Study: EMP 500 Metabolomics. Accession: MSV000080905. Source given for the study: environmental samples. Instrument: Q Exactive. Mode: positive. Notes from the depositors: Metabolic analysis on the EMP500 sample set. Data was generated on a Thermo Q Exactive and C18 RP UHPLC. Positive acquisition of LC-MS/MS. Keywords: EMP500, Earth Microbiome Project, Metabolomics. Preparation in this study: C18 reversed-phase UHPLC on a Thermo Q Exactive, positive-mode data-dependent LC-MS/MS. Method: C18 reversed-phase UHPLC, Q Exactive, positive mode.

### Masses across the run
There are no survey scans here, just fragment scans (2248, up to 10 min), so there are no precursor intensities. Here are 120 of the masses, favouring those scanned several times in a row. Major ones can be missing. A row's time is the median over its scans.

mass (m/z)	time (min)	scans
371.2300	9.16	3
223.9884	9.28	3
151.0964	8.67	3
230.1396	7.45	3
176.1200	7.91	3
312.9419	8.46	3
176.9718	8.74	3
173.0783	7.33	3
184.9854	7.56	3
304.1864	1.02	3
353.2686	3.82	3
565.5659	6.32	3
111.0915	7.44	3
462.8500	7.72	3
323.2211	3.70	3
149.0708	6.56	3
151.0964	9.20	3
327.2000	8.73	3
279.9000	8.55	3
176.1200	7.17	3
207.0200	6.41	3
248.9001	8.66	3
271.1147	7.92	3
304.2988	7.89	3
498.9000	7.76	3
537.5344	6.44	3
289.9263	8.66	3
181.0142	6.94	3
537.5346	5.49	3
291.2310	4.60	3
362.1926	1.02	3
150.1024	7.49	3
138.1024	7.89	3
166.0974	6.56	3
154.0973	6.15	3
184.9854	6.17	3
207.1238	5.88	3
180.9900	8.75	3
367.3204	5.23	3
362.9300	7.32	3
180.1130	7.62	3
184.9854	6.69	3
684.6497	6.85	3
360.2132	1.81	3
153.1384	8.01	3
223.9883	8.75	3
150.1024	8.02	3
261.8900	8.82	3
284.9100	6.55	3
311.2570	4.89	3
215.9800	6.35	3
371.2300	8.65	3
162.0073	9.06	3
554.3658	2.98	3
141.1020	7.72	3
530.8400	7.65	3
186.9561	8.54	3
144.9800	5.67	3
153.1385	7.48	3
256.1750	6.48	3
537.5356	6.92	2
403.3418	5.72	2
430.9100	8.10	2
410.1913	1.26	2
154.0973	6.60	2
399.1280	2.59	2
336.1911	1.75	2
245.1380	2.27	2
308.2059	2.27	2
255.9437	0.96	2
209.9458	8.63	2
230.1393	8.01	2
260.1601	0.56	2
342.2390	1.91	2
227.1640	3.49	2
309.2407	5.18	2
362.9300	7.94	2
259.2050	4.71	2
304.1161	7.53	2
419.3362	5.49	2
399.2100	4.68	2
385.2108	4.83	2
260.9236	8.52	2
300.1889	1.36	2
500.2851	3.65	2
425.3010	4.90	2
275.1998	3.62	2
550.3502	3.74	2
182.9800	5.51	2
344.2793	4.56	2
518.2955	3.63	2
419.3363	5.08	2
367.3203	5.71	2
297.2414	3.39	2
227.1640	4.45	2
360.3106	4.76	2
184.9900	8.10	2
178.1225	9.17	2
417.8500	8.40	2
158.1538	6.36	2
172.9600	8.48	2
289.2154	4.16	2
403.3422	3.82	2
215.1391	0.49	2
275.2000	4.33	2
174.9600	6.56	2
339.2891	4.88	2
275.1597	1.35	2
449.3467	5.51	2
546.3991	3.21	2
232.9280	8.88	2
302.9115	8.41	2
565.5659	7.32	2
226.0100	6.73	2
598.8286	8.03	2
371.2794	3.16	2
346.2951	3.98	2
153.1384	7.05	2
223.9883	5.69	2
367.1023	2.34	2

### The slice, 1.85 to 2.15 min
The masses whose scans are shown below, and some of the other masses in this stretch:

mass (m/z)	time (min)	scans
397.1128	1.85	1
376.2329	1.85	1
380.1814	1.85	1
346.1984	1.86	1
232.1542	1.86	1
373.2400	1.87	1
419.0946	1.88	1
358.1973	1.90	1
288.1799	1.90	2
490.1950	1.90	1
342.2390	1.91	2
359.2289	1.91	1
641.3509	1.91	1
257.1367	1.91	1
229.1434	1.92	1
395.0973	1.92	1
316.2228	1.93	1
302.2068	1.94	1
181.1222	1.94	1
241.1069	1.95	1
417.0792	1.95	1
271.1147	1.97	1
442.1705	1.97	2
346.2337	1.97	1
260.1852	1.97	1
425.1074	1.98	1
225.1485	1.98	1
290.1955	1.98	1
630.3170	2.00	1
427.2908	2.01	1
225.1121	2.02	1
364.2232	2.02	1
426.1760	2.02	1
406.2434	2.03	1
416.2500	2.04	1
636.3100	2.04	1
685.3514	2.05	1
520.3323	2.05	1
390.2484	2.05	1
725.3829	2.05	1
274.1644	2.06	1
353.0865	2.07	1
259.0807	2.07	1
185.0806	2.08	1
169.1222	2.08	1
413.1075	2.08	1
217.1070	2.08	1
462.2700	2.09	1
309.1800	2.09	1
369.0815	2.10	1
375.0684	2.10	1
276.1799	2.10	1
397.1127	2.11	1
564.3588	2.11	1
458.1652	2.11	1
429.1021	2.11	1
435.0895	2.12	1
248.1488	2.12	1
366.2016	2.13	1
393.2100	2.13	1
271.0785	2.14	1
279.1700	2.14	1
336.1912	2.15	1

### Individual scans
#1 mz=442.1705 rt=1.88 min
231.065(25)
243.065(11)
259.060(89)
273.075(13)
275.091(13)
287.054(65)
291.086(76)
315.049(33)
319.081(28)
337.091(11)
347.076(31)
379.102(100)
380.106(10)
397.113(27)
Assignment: Losses from the precursor: C2H7N to 397.113.

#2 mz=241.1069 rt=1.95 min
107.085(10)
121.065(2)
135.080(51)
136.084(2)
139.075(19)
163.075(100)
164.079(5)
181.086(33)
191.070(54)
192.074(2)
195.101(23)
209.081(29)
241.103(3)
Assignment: Ion C12H17O5+, likely [M+H]+ of C12H16O5; structure open.
Fragment ions: 209.081 = C11H13O4+ (CH4O lost); 195.101 = C11H15O3+ (CH2O2 lost); 191.070 = C11H11O3+; 181.086 = C10H13O3+ (C2H4O2 lost); 163.075 = C10H11O2+ (C2H6O3 lost); 139.075 = C8H11O2+; 135.080 = C9H11O+; 107.085 = C8H11+

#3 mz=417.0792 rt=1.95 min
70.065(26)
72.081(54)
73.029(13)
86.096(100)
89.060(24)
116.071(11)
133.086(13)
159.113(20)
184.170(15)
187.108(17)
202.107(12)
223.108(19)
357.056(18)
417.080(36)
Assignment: By mass alone: 133.086 C6H13O3+, 116.071 C5H10NO2+, 89.060 C4H9O2+, 86.096 C5H12N+, 73.029 C3H5O2+, 72.081 C4H10N+, 70.065 C4H8N+. Commonly read as 89.060 (polyethylene glycol unit), 86.096 (leucine or isoleucine immonium), 70.065 (proline immonium), though other structures fit.

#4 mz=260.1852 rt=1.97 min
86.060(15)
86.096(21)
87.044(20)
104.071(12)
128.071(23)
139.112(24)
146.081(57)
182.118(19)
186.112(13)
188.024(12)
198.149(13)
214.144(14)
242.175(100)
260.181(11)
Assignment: Composition C13H26NO4+; not identified further.
Fragment ions: 242.175 = C13H24NO3+ (H2O lost); 214.144 = C11H20NO3+ (C2H6O lost); 198.149 = C11H20NO2+ (C2H6O2 lost); 186.112 = C9H16NO3+ (C4H10O lost); 182.118 = C10H16NO2+; 146.081 = C6H12NO3+; 139.112 = C9H15O+; 128.071 = C6H10NO2+; 104.071 = C4H10NO2+; 87.044 = C4H7O2+; 86.096 = C5H12N+; 86.060 = C4H8NO+

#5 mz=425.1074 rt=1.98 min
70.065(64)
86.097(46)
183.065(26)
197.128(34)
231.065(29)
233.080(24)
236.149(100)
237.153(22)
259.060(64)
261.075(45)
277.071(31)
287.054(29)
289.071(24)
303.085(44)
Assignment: By mass alone: 86.097 C5H12N+, 70.065 C4H8N+. Commonly read as 86.097 (leucine or isoleucine immonium), 70.065 (proline immonium), though other structures fit. Candidate ion formulas, none certain: C16H23N2NaO8P+, score 0.18.

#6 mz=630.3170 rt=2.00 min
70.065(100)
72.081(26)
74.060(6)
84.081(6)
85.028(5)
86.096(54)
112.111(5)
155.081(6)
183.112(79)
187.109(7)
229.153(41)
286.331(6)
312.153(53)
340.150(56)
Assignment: Best ion formula, uncertain: C27H45N6O11+. What was isolated is the M+1 isotope of that ion.

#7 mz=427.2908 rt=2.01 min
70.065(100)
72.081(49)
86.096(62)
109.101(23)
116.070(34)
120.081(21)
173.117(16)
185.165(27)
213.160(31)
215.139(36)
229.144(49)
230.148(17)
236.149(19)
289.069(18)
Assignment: Best ion formula, uncertain: C21H39N4O5+.
Fragment ions: 236.149 = C10H22NO5+; 215.139 = C10H19N2O3+; 213.160 = C11H21N2O2+; 185.165 = C10H21N2O+; 173.117 = C9H17O3+; 120.081 = C8H10N+; 116.070 = C5H10NO2+; 109.101 = C8H13+; 86.096 = C5H12N+; 72.081 = C4H10N+; 70.065 = C4H8N+

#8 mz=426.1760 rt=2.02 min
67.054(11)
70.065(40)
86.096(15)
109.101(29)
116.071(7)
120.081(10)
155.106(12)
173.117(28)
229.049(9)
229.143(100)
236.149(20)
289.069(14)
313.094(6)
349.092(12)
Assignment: By mass alone: 120.081 C8H10N+, 116.071 C5H10NO2+, 109.101 C8H13+, 86.096 C5H12N+, 70.065 C4H8N+, 67.054 C5H7+. Commonly read as 86.096 (leucine or isoleucine immonium), 70.065 (proline immonium), though other structures fit.

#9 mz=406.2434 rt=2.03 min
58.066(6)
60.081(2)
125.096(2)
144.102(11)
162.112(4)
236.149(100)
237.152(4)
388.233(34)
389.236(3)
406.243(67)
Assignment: Ion C19H36NO8+, likely [M+H]+ of C19H35NO8; structure open. Likely class: Fatty Acyls.
Fragment ions: 406.243 = precursor; 388.233 = C19H34NO7+ (H2O lost); 236.149 = C10H22NO5+; 162.112 = C7H16NO3+; 144.102 = C7H14NO2+; 58.066 = C3H8N+

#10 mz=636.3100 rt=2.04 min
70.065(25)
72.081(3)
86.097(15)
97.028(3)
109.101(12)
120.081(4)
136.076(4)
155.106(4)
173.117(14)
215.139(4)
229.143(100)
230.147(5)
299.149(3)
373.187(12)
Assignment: By mass alone: 109.101 C8H13+, 86.097 C5H12N+, 70.065 C4H8N+. Commonly read as 70.065 (proline immonium), though other structures fit.

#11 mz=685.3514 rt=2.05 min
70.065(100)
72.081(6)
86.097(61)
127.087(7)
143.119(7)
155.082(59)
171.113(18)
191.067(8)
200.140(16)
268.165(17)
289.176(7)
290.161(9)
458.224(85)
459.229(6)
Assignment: By mass alone: 155.082 C7H11N2O2+, 143.119 C7H15N2O+, 127.087 C6H11N2O+, 86.097 C5H12N+, 72.081 C4H10N+, 70.065 C4H8N+. Commonly read as 86.097 (leucine or isoleucine immonium), 70.065 (proline immonium), though other structures fit.

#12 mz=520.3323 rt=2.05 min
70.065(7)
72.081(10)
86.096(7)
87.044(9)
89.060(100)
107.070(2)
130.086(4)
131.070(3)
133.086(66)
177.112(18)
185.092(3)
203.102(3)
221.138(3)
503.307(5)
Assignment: Composition C22H50NO12+; not identified further. Likely class: Organooxygen compounds.
Fragment ions: 503.307 = C22H47O12+ (NH3 lost); 177.112 = C8H17O4+; 133.086 = C6H13O3+; 89.060 = C4H9O2+; 87.044 = C4H7O2+

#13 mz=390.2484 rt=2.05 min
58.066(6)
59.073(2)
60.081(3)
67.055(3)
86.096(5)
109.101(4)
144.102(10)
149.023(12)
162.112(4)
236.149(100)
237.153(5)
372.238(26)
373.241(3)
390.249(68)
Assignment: C19H36NO7+ fits the precursor's mass; [M+H]+ of C19H35NO7. Structure not assigned.
Fragment ions: 390.249 = precursor; 372.238 = C19H34NO6+ (H2O lost); 236.149 = C10H22NO5+; 149.023 = C8H5O3+; 144.102 = C7H14NO2+; 109.101 = C8H13+; 86.096 = C5H12N+; 58.066 = C3H8N+

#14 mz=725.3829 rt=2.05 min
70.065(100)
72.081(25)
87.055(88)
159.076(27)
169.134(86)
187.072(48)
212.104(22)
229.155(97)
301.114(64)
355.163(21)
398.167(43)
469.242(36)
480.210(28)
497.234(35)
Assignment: By mass alone: 169.134 C9H17N2O+, 159.076 C6H11N2O3+, 87.055 C3H7N2O+, 72.081 C4H10N+, 70.065 C4H8N+. Commonly read as 70.065 (proline immonium), though other structures fit.

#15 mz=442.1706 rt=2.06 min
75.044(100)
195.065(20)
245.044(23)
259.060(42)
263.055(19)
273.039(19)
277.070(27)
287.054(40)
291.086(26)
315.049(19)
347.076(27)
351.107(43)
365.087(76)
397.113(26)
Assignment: Losses from the precursor: C2H7N to 397.113, C3H9NO2 to 351.107. By mass alone: 75.044 C3H7O2+.

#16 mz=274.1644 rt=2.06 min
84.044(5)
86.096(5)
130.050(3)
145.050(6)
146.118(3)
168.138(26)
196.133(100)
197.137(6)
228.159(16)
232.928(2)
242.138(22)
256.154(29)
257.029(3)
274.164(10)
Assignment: Ion C13H24NO5+, likely [M+H]+ of C13H23NO5; structure open. Likely class: Carboxylic acids and derivatives.
Fragment ions: 274.164 = precursor; 256.154 = C13H22NO4+ (H2O lost); 242.138 = C12H20NO4+ (CH4O lost); 228.159 = C12H22NO3+ (CH2O2 lost); 196.133 = C11H18NO2+ (C2H6O3 lost); 168.138 = C10H18NO+; 145.050 = C6H9O4+; 86.096 = C5H12N+; 84.044 = C4H6NO+

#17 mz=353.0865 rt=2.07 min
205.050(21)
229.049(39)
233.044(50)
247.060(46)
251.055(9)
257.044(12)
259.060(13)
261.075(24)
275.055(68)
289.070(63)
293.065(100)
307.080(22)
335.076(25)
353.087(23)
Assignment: Composition C16H17O9+; not identified further.
Fragment ions: 353.087 = precursor; 335.076 = C16H15O8+ (H2O lost); 307.080 = C15H15O7+ (CH2O2 lost); 293.065 = C14H13O7+ (C2H4O2 lost); 289.070 = C15H13O6+ (CH2O2 + H2O lost); 275.055 = C14H11O6+ (C2H6O3 lost); 261.075 = C14H13O5+ (C2H4O4 lost); 259.060 = C14H11O5+ (C2H6O4 lost); 257.044 = C14H9O5+; 251.055 = C12H11O6+; 247.060 = C13H11O5+; 233.044 = C12H9O5+; 229.049 = C13H9O4+; 205.050 = C11H9O4+

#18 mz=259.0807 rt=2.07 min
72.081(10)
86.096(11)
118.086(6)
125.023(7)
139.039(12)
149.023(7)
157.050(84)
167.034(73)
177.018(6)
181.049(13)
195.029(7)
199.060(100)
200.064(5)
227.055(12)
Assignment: Losses from the precursor: CH4O to 227.055, C2H4O2 to 199.060. By mass alone: 72.081 C4H10N+.

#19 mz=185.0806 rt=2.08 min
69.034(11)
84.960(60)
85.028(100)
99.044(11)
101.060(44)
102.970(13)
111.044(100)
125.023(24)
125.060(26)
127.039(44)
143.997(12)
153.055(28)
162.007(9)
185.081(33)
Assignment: Composition C9H13O4+; not identified further.
Fragment ions: 185.081 = precursor; 153.055 = C8H9O3+ (CH4O lost); 127.039 = C6H7O3+ (C3H6O lost); 125.060 = C7H9O2+ (C2H4O2 lost); 125.023 = C6H5O3+ (C3H8O lost); 111.044 = C6H7O2+ (C3H6O2 lost); 101.060 = C5H9O2+ (C4H4O2 lost); 99.044 = C5H7O2+ (C4H6O2 lost); 85.028 = C4H5O2+; 69.034 = C4H5O+

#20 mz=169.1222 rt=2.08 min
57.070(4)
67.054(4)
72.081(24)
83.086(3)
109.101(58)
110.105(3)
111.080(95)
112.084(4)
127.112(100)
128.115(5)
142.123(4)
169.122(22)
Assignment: Composition C10H17O2+; not identified further.
Fragment ions: 169.122 = precursor; 127.112 = C8H15O+ (C2H2O lost); 111.080 = C7H11O+ (C3H6O lost); 109.101 = C8H13+ (C2H4O2 lost)

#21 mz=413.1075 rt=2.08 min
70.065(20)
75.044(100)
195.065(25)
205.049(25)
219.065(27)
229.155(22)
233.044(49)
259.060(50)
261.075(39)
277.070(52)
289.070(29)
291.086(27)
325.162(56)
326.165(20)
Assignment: Losses from the precursor: C6H12O6 to 233.044. By mass alone: 75.044 C3H7O2+, 70.065 C4H8N+. Commonly read as 70.065 (proline immonium), though other structures fit.

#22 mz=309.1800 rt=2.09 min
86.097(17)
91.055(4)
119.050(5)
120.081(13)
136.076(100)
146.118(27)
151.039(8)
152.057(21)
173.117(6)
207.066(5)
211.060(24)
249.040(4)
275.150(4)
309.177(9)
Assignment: Ion C16H25N2O4+, likely [M+H]+ of C16H24N2O4; structure open. Likely class: Carboxylic acids and derivatives.
Possible structures for C16H24N2O4 [M+H]+ (probability): COC(=O)C(CC(C)C)NC(=O)C(N)Cc1ccc(O)cc1 (in silico) (0.21); something else (0.79)
Fragment ions: 309.177 = precursor; 207.066 = C11H11O4+; 173.117 = C9H17O3+; 151.039 = C8H7O3+; 146.118 = C7H16NO2+; 136.076 = C8H10NO+; 120.081 = C8H10N+; 119.050 = C8H7O+; 86.097 = C5H12N+

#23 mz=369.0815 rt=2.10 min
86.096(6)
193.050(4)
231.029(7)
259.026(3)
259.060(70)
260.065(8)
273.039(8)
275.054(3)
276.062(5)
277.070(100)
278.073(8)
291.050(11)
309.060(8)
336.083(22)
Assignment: Ion C16H17O10+, likely [M+H]+ of C16H16O10; structure open. A better scan would help confirm this.
Fragment ions: 309.060 = C14H13O8+ (C2H4O2 lost); 291.050 = C14H11O7+ (C2H6O3 lost); 277.070 = C14H13O6+ (C2H4O4 lost); 273.039 = C14H9O6+; 259.060 = C14H11O5+; 231.029 = C12H7O5+

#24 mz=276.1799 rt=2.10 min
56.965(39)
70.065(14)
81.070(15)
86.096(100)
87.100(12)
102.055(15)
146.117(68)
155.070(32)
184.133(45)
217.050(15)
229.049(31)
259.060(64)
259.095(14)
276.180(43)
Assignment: Ion C13H26NO5+, likely [M+H]+ of C13H25NO5; structure open. A better scan would help confirm this.
Fragment ions: 276.180 = precursor; 184.133 = C10H18NO2+ (C3H8O3 lost); 146.117 = C7H16NO2+; 102.055 = C4H8NO2+; 86.096 = C5H12N+; 81.070 = C6H9+; 70.065 = C4H8N+

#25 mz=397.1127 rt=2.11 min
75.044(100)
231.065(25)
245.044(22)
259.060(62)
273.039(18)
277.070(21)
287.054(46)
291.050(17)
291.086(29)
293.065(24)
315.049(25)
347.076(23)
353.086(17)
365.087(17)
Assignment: Ion C18H21O10+, likely [M+H]+ of C18H20O10; structure open.
Fragment ions: 365.087 = C17H17O9+ (CH4O lost); 353.086 = C16H17O9+ (C2H4O lost); 347.076 = C17H15O8+; 315.049 = C16H11O7+; 293.065 = C14H13O7+; 291.086 = C15H15O6+; 291.050 = C14H11O7+; 287.054 = C15H11O6+; 277.070 = C14H13O6+; 259.060 = C14H11O5+; 245.044 = C13H9O5+; 231.065 = C13H11O4+; 75.044 = C3H7O2+

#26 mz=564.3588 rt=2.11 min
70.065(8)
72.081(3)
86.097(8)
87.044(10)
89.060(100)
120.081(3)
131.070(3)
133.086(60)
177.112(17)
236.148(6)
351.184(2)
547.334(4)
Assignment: Composition C24H54NO13+; not identified further.
Fragment ions: 236.148 = C10H22NO5+; 177.112 = C8H17O4+; 133.086 = C6H13O3+; 89.060 = C4H9O2+; 87.044 = C4H7O2+

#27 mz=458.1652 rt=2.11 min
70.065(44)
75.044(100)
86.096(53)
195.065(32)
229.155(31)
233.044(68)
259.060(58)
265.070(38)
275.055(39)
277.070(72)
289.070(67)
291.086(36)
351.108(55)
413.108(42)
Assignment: Best ion formula, uncertain: C20H28NO11+.
Fragment ions: 413.108 = C18H21O11+ (C2H7N lost); 351.108 = C17H19O8+; 291.086 = C15H15O6+; 277.070 = C14H13O6+; 265.070 = C13H13O6+; 233.044 = C12H9O5+; 195.065 = C10H11O4+; 75.044 = C3H7O2+

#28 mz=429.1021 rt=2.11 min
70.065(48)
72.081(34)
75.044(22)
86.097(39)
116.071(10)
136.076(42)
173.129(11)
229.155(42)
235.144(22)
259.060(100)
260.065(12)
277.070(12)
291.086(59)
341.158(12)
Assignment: By mass alone: 136.076 C8H10NO+, 116.071 C5H10NO2+, 86.097 C5H12N+, 75.044 C3H7O2+, 72.081 C4H10N+, 70.065 C4H8N+. Commonly read as 136.076 (tyrosine immonium), 86.097 (leucine or isoleucine immonium), 70.065 (proline immonium), though other structures fit.

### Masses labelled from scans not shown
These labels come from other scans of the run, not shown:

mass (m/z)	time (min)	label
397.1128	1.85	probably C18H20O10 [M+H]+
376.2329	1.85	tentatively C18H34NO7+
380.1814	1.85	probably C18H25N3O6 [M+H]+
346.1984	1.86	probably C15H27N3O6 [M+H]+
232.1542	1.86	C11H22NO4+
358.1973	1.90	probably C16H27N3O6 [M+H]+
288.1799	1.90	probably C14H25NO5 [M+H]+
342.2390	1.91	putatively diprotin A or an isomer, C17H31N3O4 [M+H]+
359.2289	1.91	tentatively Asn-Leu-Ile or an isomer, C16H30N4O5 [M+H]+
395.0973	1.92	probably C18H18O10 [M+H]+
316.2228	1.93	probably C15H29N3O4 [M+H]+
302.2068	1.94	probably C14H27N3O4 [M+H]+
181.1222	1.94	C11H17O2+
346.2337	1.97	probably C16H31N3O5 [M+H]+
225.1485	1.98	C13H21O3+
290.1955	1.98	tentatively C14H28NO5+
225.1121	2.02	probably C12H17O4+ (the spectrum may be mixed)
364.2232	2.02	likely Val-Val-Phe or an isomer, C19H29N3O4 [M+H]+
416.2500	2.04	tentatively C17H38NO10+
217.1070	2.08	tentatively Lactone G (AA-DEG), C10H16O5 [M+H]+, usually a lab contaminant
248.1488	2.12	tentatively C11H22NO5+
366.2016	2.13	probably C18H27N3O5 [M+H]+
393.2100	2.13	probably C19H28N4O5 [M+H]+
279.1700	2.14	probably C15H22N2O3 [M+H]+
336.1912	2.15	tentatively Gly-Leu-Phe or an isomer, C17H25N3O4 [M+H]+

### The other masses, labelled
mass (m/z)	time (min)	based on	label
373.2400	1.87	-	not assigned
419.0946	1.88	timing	probably [M+Na]+ of the molecule that gives 397.1128 (C18H20O10)
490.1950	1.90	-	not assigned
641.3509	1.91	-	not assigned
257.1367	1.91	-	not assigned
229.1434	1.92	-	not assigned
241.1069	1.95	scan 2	probably C12H16O5 [M+H]+
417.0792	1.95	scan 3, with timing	probably [M+Na]+ of the molecule that gives 395.0973 (C18H18O10)
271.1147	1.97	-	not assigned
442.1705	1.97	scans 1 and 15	not assigned
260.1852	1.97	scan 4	C13H26NO4+
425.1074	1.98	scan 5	not assigned
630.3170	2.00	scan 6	perhaps an isotope peak of C27H45N6O11+
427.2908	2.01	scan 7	tentatively C21H39N4O5+
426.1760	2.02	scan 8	not assigned
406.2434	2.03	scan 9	probably C19H35NO8 [M+H]+
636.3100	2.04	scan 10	not assigned
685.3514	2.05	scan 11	not assigned
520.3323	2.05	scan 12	C22H50NO12+
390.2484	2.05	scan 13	probably C19H35NO7 [M+H]+
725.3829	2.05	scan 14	not assigned
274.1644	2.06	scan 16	probably C13H23NO5 [M+H]+
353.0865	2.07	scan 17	C16H17O9+
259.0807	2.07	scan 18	not assigned
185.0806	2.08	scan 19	C9H13O4+
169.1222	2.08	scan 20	C10H17O2+
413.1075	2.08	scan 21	not assigned
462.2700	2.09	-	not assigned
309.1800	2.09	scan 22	probably C16H24N2O4 [M+H]+
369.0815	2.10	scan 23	probably C16H16O10 [M+H]+
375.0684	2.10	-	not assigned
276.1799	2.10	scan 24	probably C13H25NO5 [M+H]+
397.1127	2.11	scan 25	probably C18H20O10 [M+H]+
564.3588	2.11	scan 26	C24H54NO13+
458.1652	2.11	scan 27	tentatively C20H28NO11+
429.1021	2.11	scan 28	not assigned
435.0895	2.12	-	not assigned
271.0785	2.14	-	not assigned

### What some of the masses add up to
- At 1.85 min, 2 masses probably come from one molecule, C18H20O10: 397.1128 [M+H]+ and 419.0946 [M+Na]+.
- At 1.92 min, 2 masses probably come from one molecule, C18H18O10: 395.0973 [M+H]+ and 417.0792 [M+Na]+.